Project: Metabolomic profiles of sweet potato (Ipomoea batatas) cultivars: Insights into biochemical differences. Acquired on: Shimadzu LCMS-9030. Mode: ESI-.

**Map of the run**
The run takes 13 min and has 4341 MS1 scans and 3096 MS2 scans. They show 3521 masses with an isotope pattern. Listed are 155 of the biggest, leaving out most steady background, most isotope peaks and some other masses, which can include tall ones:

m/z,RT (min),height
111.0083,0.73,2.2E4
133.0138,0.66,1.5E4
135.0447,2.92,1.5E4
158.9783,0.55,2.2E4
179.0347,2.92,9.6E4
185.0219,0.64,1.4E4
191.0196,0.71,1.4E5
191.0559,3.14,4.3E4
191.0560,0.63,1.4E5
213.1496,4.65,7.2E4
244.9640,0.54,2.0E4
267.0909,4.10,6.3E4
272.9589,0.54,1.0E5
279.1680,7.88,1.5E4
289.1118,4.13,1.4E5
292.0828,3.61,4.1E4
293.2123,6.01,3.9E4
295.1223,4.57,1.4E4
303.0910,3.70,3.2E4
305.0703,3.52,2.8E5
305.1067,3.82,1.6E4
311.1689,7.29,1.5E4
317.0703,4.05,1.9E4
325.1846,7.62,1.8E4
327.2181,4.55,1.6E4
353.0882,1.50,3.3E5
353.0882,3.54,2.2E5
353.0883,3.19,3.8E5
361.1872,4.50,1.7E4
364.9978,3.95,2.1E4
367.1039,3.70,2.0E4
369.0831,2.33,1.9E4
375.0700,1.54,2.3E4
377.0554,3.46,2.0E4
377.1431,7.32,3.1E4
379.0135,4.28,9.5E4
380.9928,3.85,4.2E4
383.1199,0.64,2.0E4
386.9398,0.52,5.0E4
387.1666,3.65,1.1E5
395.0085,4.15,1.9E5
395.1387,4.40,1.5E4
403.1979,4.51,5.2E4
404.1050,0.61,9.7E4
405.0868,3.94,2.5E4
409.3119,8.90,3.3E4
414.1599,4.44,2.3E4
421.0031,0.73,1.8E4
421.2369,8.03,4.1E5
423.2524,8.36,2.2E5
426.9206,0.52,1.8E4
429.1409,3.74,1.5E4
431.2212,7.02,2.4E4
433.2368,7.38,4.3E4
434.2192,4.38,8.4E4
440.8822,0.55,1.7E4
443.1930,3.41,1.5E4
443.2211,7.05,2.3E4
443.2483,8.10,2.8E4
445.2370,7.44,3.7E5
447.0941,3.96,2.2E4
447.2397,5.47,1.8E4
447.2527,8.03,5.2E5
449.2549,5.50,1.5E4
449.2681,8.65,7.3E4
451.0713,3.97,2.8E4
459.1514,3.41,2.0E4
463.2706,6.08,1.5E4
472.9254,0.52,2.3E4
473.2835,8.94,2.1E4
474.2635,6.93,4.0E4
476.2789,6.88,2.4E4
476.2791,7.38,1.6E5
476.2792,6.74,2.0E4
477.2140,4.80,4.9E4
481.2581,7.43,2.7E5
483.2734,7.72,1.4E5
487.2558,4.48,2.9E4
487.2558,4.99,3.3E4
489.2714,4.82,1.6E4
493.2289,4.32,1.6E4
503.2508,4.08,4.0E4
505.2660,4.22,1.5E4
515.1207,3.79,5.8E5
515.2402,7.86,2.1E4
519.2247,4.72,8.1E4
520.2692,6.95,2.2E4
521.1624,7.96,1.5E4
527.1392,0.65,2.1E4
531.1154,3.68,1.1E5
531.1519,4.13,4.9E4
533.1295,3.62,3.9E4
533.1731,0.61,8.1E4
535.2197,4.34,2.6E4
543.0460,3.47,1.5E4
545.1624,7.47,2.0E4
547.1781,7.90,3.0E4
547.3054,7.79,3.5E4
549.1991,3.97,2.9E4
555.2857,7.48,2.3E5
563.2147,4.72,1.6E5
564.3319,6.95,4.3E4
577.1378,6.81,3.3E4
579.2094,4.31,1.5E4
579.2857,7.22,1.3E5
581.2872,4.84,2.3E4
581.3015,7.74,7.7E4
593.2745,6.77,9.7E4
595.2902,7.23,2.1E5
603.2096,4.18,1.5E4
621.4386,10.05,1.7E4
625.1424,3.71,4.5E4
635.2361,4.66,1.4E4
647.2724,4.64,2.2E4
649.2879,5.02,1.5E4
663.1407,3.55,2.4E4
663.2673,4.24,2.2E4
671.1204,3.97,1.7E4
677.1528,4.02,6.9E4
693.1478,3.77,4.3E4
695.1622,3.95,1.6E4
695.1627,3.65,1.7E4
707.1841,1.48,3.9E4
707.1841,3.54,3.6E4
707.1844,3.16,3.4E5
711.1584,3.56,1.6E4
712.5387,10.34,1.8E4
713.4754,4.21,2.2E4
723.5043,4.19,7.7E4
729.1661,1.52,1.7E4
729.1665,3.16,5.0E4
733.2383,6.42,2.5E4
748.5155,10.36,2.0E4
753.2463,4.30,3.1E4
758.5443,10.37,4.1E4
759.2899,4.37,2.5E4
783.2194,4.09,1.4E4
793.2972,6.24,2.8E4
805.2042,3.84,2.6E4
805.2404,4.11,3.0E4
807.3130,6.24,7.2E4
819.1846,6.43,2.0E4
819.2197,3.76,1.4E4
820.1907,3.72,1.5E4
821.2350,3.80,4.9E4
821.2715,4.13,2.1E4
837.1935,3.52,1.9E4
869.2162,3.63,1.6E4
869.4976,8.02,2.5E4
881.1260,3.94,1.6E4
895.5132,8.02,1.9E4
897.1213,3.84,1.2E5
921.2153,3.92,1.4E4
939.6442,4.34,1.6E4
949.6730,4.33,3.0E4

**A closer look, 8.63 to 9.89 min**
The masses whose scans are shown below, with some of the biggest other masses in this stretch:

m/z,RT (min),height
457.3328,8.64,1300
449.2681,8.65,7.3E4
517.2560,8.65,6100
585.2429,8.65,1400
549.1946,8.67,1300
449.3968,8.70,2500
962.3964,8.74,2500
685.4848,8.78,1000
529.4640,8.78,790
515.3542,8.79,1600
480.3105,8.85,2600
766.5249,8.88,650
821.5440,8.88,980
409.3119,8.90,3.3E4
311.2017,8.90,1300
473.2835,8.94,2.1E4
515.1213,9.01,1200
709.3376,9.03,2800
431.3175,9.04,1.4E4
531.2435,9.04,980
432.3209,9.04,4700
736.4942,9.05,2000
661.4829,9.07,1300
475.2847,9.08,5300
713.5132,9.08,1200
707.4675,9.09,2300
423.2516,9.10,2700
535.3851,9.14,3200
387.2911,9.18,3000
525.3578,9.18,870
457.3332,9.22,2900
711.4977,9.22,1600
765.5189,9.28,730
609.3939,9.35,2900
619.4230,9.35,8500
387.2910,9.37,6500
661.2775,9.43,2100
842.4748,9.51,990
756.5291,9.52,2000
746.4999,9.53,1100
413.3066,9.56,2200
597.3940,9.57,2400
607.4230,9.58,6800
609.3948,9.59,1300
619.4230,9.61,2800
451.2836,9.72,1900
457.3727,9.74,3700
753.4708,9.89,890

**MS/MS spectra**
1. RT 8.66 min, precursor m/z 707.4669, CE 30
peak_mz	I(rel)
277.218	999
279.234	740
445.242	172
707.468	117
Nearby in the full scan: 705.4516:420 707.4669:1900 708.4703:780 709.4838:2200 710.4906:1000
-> Likely formula C40H69O8P ([M-H]-, ion C40H68O8P-). Estimated probability 0.98. Class: Glycerophospholipids.
Peaks:
- 277.218: C18H29O2-
- 279.234: C18H31O2-
- 707.468: precursor
Ranked candidates for C40H69O8P [M-H]-:
- CCCCCC=CCC=CCC=CCCCCC(=O)OCC(COP(=O)(O)OC)OC(=O)CCCCCCCC=CCC=CCCCCC (in silico) 0.16
- not listed 0.84

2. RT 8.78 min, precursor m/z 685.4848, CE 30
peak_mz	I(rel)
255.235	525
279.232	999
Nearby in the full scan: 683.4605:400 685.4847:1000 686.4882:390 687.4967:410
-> Likely formula C38H71O8P ([M-H]-, ion C38H70O8P-). Estimated probability 0.98.
Peaks:
- 279.232: C18H31O2-

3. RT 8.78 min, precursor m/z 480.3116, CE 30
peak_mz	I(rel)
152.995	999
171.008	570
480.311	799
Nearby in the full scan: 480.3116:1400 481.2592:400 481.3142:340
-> [M-H]- of C23H48NO7P; a weak lead is GP-NAE 18:0, CCCCCCCCCCCCCCCCCC(=O)NCCOP(=O)(O)OCC(O)CO or something close to it. Estimated probability 0.51. Class: Glycerophospholipids.
Peaks:
- 152.995: C3H6O5P-
- 480.311: precursor
Ranked candidates for C23H48NO7P [M-H]-:
- GP-NAE 18:0, CCCCCCCCCCCCCCCCCC(=O)NCCOP(=O)(O)OCC(O)CO 0.48
- CCCCCCCCCCCCCCCCCC(=O)C(CN)OP(=O)(O)OCC(O)CO 0.05
- not listed 0.47

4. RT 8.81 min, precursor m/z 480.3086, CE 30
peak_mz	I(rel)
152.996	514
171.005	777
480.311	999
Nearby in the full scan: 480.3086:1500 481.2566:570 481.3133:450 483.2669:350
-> The ion is C23H47NO7P-. This scan alone may not settle the call.

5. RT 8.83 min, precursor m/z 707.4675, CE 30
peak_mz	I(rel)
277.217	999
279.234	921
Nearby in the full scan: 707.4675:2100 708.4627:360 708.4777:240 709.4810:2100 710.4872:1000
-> Tentatively the lipid PA 35:2 (C38H71O8P, [M+Na-2H]-). Another ion of the same compound would help confirm this. Estimated probability 0.69.
Peaks:
- 277.217: C18H29O2-
- 279.234: C18H31O2-

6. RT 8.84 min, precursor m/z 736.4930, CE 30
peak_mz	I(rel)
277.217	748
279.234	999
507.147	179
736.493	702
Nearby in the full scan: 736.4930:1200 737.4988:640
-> Likely formula C41H72NO8P ([M-H]-, ion C41H71NO8P-). Estimated probability 0.88.
Peaks:
- 277.217: C18H29O2-
- 279.234: C18H31O2-
- 736.493: precursor

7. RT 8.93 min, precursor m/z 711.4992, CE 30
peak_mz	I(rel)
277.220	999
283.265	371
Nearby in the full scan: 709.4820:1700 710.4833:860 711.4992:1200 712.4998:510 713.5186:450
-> The ion is C40H72O8P-. This scan alone may not settle the call.

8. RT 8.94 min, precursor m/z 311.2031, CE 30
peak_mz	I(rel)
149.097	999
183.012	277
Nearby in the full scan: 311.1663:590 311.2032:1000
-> Likely formula C21H28O2 ([M-H]-, ion C21H27O2-). Estimated probability 0.78. Class: Benzene and substituted derivatives.
Peaks:
- 149.097: C10H13O-
Ranked candidates for C21H28O2 [M-H]-:
- 2-[(3,5-diethyl-2-hydroxyphenyl)methyl]-4,6-diethylphenol, CCc1cc(CC)c(O)c(Cc2cc(CC)cc(CC)c2O)c1 0.10
- Cc1cc(Cc2cc(C)c(C(C)C)cc2O)c(O)cc1C(C)C 0.07
- 2-tert-butyl-6-[(3-tert-butyl-2-hydroxyphenyl)methyl]phenol, CC(C)(C)c1cccc(Cc2cccc(C(C)(C)C)c2O)c1O 0.06
- 4-tert-butyl-2-[(5-tert-butyl-2-hydroxyphenyl)methyl]phenol, CC(C)(C)c1ccc(O)c(Cc2cc(C(C)(C)C)ccc2O)c1 0.06
- not listed 0.71

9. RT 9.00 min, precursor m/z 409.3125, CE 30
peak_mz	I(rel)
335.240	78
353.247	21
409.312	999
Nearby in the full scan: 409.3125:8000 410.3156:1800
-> The ion is C28H41O2-. This scan alone may not settle the call.

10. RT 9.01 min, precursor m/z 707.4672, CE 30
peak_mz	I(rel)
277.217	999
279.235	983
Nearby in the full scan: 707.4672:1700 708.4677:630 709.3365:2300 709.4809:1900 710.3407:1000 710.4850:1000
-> Likely formula C40H69O8P ([M-H]-, ion C40H68O8P-). Estimated probability 0.99.
Peaks:
- 277.217: C18H29O2-
Ranked candidates for C40H69O8P [M-H]-:
- CCCCCC=CCC=CCC=CCCCCC(=O)OCC(COP(=O)(O)OC)OC(=O)CCCCCCCC=CCC=CCCCCC (in silico) 0.16
- not listed 0.84

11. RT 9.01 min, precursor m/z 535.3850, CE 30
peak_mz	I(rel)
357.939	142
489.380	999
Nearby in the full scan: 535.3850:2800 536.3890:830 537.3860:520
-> Best ion formula, uncertain: C28H55O9-. This scan alone may not settle the call. Estimated probability 0.77.
Peaks:
- 489.380: C27H53O7- (loss of CH2O2)

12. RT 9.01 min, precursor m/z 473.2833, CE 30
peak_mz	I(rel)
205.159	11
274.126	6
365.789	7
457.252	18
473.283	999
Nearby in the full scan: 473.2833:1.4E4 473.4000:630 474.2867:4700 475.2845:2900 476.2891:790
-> Likely formula C28H43O4P ([M-H]-, ion C28H42O4P-). This scan alone may not settle the call. Estimated probability 0.91.
Peaks:
- 205.159: C14H21O-
- 457.252: C27H38O4P- (loss of CH4)
- 473.283: precursor
Ranked candidates for C28H43O4P [M-H]-:
- bis(3,5-ditert-butyl-4-hydroxyphenyl)phosphinic acid, CC(C)(C)c1cc(P(=O)(O)c2cc(C(C)(C)C)c(O)c(C(C)(C)C)c2)cc(C(C)(C)C)c1O 0.15
- bis(2,4-ditert-butylphenyl) hydrogen phosphate, CC(C)(C)c1ccc(OP(=O)(O)Oc2ccc(C(C)(C)C)cc2C(C)(C)C)c(C(C)(C)C)c1 0.14
- CC(C)(C)CC(C)(C)c1ccc(OP(=O)(O)Oc2ccc(C(C)(C)CC(C)(C)C)cc2)cc1 0.05
- bis(4-octylphenyl) hydrogen phosphate, CCCCCCCCc1ccc(OP(=O)(O)Oc2ccc(CCCCCCCC)cc2)cc1 0.04
- not listed 0.62

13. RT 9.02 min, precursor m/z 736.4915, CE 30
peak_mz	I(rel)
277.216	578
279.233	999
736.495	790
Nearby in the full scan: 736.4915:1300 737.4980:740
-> Likely formula C41H72NO8P ([M-H]-, ion C41H71NO8P-). Estimated probability 1.00. Class: Glycerophospholipids.
Peaks:
- 277.216: C18H29O2-
- 279.233: C18H31O2-
- 736.495: precursor

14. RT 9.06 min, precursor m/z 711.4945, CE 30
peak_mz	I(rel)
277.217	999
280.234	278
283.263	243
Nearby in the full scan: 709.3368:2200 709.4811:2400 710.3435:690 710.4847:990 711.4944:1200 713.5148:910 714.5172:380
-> Likely formula C40H73O8P ([M-H]-, ion C40H72O8P-). This scan alone may not settle the call. Estimated probability 0.88.
Peaks:
- 277.217: C18H29O2-
- 283.263: C18H35O2-

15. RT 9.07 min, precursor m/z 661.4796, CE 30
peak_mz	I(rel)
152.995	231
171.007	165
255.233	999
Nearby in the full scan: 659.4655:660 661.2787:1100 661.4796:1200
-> Likely formula C36H71O8P ([M-H]-, ion C36H70O8P-). Estimated probability 0.88.
Peaks:
- 152.995: C3H6O5P-
- 171.007: C3H8O6P-
- 255.233: C16H31O2-

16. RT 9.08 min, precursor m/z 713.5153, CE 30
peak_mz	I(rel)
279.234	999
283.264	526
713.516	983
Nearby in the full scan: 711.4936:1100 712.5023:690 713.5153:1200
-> Best ion formula, uncertain: C40H74O8P-. This scan alone may not settle the call.

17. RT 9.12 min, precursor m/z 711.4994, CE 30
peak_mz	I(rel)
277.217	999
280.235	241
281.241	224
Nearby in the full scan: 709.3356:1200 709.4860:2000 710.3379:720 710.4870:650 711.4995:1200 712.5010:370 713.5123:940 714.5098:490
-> Best ion formula, uncertain: C40H72O8P-. Estimated probability 0.53.
Peaks:
- 277.217: C18H29O2-

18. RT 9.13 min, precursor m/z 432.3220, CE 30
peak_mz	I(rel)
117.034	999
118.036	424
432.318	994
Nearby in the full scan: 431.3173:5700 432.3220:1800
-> Likely formula C27H44O4 ([M-H]-, ion C27H43O4-). What was isolated is the M+1 isotope of that ion. Estimated probability 0.86.

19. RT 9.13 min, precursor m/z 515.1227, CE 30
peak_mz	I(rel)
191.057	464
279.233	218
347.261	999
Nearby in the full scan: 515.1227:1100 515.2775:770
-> The ion is C25H23O12-. Some main peaks are unassigned, so the spectrum may be mixed.

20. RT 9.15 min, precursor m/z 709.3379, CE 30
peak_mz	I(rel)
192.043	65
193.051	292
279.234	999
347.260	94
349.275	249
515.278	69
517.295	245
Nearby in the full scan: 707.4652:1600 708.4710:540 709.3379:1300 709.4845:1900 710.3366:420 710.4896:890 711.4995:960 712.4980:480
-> Formula candidates: C36H54O12P- 0.65; C43H49O9- 0.12. If right, neutral C36H55O12P, [M-H]-. Under C36H54O12P-: peaks explained: 349.275 C22H37O3-, 347.260 C22H35O3-, 279.234 C18H31O2-, 193.051 C10H9O4-. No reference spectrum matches. The spectrum may be mixed.

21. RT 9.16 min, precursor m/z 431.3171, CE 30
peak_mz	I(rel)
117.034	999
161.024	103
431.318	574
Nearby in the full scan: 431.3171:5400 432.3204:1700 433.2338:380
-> Likely formula C27H44O4 ([M-H]-, ion C27H43O4-). Estimated probability 0.99.
Peaks:
- 117.034: C8H5O-
- 161.024: C9H5O3-
- 431.318: precursor

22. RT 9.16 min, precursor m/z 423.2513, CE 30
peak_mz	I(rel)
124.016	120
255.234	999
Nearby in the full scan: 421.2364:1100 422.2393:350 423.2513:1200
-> Best ion formula, uncertain: C20H40O7P-. This scan alone may not settle the call. Estimated probability 0.84.
Peaks:
- 124.016: C6H4O3-•
- 255.234: C16H31O2-
Ranked candidates for C20H41O7P [M-H]-:
- CCCCCCCCCCCCCCCC(=O)OCC(O)COP(=O)(O)OC 0.26
- (2-methoxy-3-phosphonooxypropyl) hexadecanoate, CCCCCCCCCCCCCCCC(=O)OCC(COP(=O)(O)O)OC 0.05
- (4-hexadecanoyloxy-4,4-dihydroxybutyl)phosphonic acid, CCCCCCCCCCCCCCCC(=O)OC(O)(O)CCCP(=O)(O)O 0.04
- not listed 0.65

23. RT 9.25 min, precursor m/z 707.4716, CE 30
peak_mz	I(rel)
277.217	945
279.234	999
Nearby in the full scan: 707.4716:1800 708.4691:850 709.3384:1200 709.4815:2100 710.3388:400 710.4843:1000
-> Likely formula C40H69O8P ([M-H]-, ion C40H68O8P-). Estimated probability 0.99.
Peaks:
- 277.217: C18H29O2-
- 279.234: C18H31O2-
Ranked candidates for C40H69O8P [M-H]-:
- CCCCCC=CCC=CCC=CCCCCC(=O)OCC(COP(=O)(O)OC)OC(=O)CCCCCCCC=CCC=CCCCCC (in silico) 0.16
- not listed 0.84

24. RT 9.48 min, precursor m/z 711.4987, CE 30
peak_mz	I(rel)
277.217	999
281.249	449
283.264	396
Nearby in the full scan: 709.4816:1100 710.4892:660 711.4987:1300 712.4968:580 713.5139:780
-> [M-H]- of C40H73O8P; a weak lead is CCC=CCC=CCC=CCCCCCCCC(=O)OC(COC(=O)CCCCCCCCCCCCCCCCC)COP(=O)(O)OC or something close to it. Estimated probability 0.50.
Peaks:
- 277.217: C18H29O2-
- 281.249: C18H33O2-
- 283.264: C18H35O2-

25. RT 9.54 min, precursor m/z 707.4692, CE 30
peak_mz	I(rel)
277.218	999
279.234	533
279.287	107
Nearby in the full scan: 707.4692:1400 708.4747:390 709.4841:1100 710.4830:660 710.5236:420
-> Likely formula C40H69O8P ([M-H]-, ion C40H68O8P-). Estimated probability 0.92. Class: Glycerophospholipids. This scan alone may not settle the call.
Peaks:
- 277.218: C18H29O2-
- 279.234: C18H31O2-
Ranked candidates for C40H69O8P [M-H]-:
- CCCCCC=CCC=CCC=CCCCCC(=O)OCC(COP(=O)(O)OC)OC(=O)CCCCCCCC=CCC=CCCCCC (in silico) 0.14
- not listed 0.86

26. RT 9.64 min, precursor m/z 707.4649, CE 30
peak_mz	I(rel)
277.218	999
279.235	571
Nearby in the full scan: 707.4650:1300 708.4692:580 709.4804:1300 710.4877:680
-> Likely CCCCCC=CCC=CCCCCCCCC(=O)OC(COC(=O)CCCCCCCCCCCCCCC)COP(=O)(O)OC or a close isomer (C38H71O8P, [M+Na-2H]-). Estimated probability 0.90. Class: Glycerophospholipids. Another ion of the same compound would help confirm this.
Peaks:
- 277.218: C18H29O2-

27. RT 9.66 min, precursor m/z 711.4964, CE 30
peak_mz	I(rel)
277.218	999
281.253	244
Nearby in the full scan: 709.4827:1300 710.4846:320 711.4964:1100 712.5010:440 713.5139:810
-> Likely formula C40H73O8P ([M-H]-, ion C40H72O8P-). This scan alone may not settle the call. Estimated probability 0.93.
Peaks:
- 277.218: C18H29O2-

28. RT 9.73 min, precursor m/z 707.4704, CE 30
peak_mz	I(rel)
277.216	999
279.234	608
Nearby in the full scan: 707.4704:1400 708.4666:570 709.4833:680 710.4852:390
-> Best ion formula, uncertain: C40H68O8P-. This scan alone may not settle the call.

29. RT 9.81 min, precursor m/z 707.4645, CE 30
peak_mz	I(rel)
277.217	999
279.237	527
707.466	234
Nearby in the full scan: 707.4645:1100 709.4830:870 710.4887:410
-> Likely CCCCCC=CCC=CCCCCCCCC(=O)OC(COC(=O)CCCCCCCCCCCCCCC)COP(=O)(O)OC or a close isomer (C38H71O8P, [M+Na-2H]-). Estimated probability 0.90. Class: Glycerophospholipids. Another ion of the same compound would help confirm this.
Peaks:
- 277.217: C18H29O2-
- 707.466: precursor

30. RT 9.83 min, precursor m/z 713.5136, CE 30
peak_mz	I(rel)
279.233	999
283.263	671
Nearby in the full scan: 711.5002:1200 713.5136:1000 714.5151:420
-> Lipid PA 37:2 (C40H75O8P, [M-H]-); chains and positions are not fixed. Estimated probability 0.98.
Peaks:
- 279.233: C18H31O2-
- 283.263: C18H35O2-

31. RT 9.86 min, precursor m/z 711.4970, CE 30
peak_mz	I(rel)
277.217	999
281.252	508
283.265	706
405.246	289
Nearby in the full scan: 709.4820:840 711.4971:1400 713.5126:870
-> Likely formula C40H73O8P ([M-H]-, ion C40H72O8P-).

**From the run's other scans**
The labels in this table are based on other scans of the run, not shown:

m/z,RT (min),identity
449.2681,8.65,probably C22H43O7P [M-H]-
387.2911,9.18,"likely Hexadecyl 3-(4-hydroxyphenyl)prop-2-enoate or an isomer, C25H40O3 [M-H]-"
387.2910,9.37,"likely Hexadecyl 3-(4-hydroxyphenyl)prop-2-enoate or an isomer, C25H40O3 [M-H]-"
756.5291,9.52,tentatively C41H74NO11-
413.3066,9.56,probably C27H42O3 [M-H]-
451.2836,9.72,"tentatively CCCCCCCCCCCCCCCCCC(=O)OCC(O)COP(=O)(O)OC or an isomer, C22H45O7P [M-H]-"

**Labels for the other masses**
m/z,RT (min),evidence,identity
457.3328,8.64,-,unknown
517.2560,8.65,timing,probably [M-H+HCOONa]- of the molecule that gives 449.2681 (C22H43O7P)
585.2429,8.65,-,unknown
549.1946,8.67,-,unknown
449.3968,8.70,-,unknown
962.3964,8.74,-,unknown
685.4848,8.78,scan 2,probably C38H71O8P [M-H]-
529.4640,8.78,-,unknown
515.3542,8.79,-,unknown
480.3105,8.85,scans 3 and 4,"tentatively GP-NAE 18:0 or an isomer, C23H48NO7P [M-H]-"
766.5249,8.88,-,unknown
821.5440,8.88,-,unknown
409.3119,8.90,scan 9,probably C28H41O2-
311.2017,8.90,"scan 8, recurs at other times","probably C21H28O2 [M-H]- (perhaps background, or a peak's tail)"
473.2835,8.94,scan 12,probably C28H43O4P [M-H]-
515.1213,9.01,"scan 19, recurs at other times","probably C25H23O12- (the spectrum may be mixed) (perhaps background, or a peak's tail)"
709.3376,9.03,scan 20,unknown
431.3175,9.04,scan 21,probably C27H44O4 [M-H]-
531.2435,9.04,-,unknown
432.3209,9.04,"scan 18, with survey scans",probably an isotope peak of 431.3175
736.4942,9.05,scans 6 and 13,probably C41H72NO8P [M-H]-
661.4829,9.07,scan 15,probably C36H71O8P [M-H]-
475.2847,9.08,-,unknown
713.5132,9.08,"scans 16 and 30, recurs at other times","PA 37:2, C40H75O8P [M-H]- (perhaps background, or a peak's tail)"
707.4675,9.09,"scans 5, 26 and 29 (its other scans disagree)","likely CCCCCC=CCC=CCCCCCCCC(=O)OC(COC(=O)CCCCCCCCCCCCCCC)COP(=O)(O)OC or an isomer, C38H71O8P [M+Na-2H]-"
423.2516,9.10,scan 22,tentatively C20H40O7P-
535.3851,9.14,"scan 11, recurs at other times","tentatively C28H55O9- (perhaps background, or a peak's tail)"
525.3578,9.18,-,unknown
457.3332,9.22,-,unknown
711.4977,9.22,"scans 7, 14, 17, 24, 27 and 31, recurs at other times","tentatively CCC=CCC=CCC=CCCCCCCCC(=O)OC(COC(=O)CCCCCCCCCCCCCCCCC)COP(=O)(O)OC or an isomer, C40H73O8P [M-H]- (perhaps background, or a peak's tail)"
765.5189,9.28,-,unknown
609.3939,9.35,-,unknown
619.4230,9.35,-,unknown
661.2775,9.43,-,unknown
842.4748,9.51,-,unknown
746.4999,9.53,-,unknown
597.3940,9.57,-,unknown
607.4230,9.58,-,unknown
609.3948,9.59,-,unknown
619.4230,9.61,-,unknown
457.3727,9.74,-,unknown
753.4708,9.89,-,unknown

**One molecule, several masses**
- At 8.65 min, 2 masses probably come from one molecule, C22H43O7P: 449.2681 [M-H]- and 517.2560 [M-H+HCOONa]-.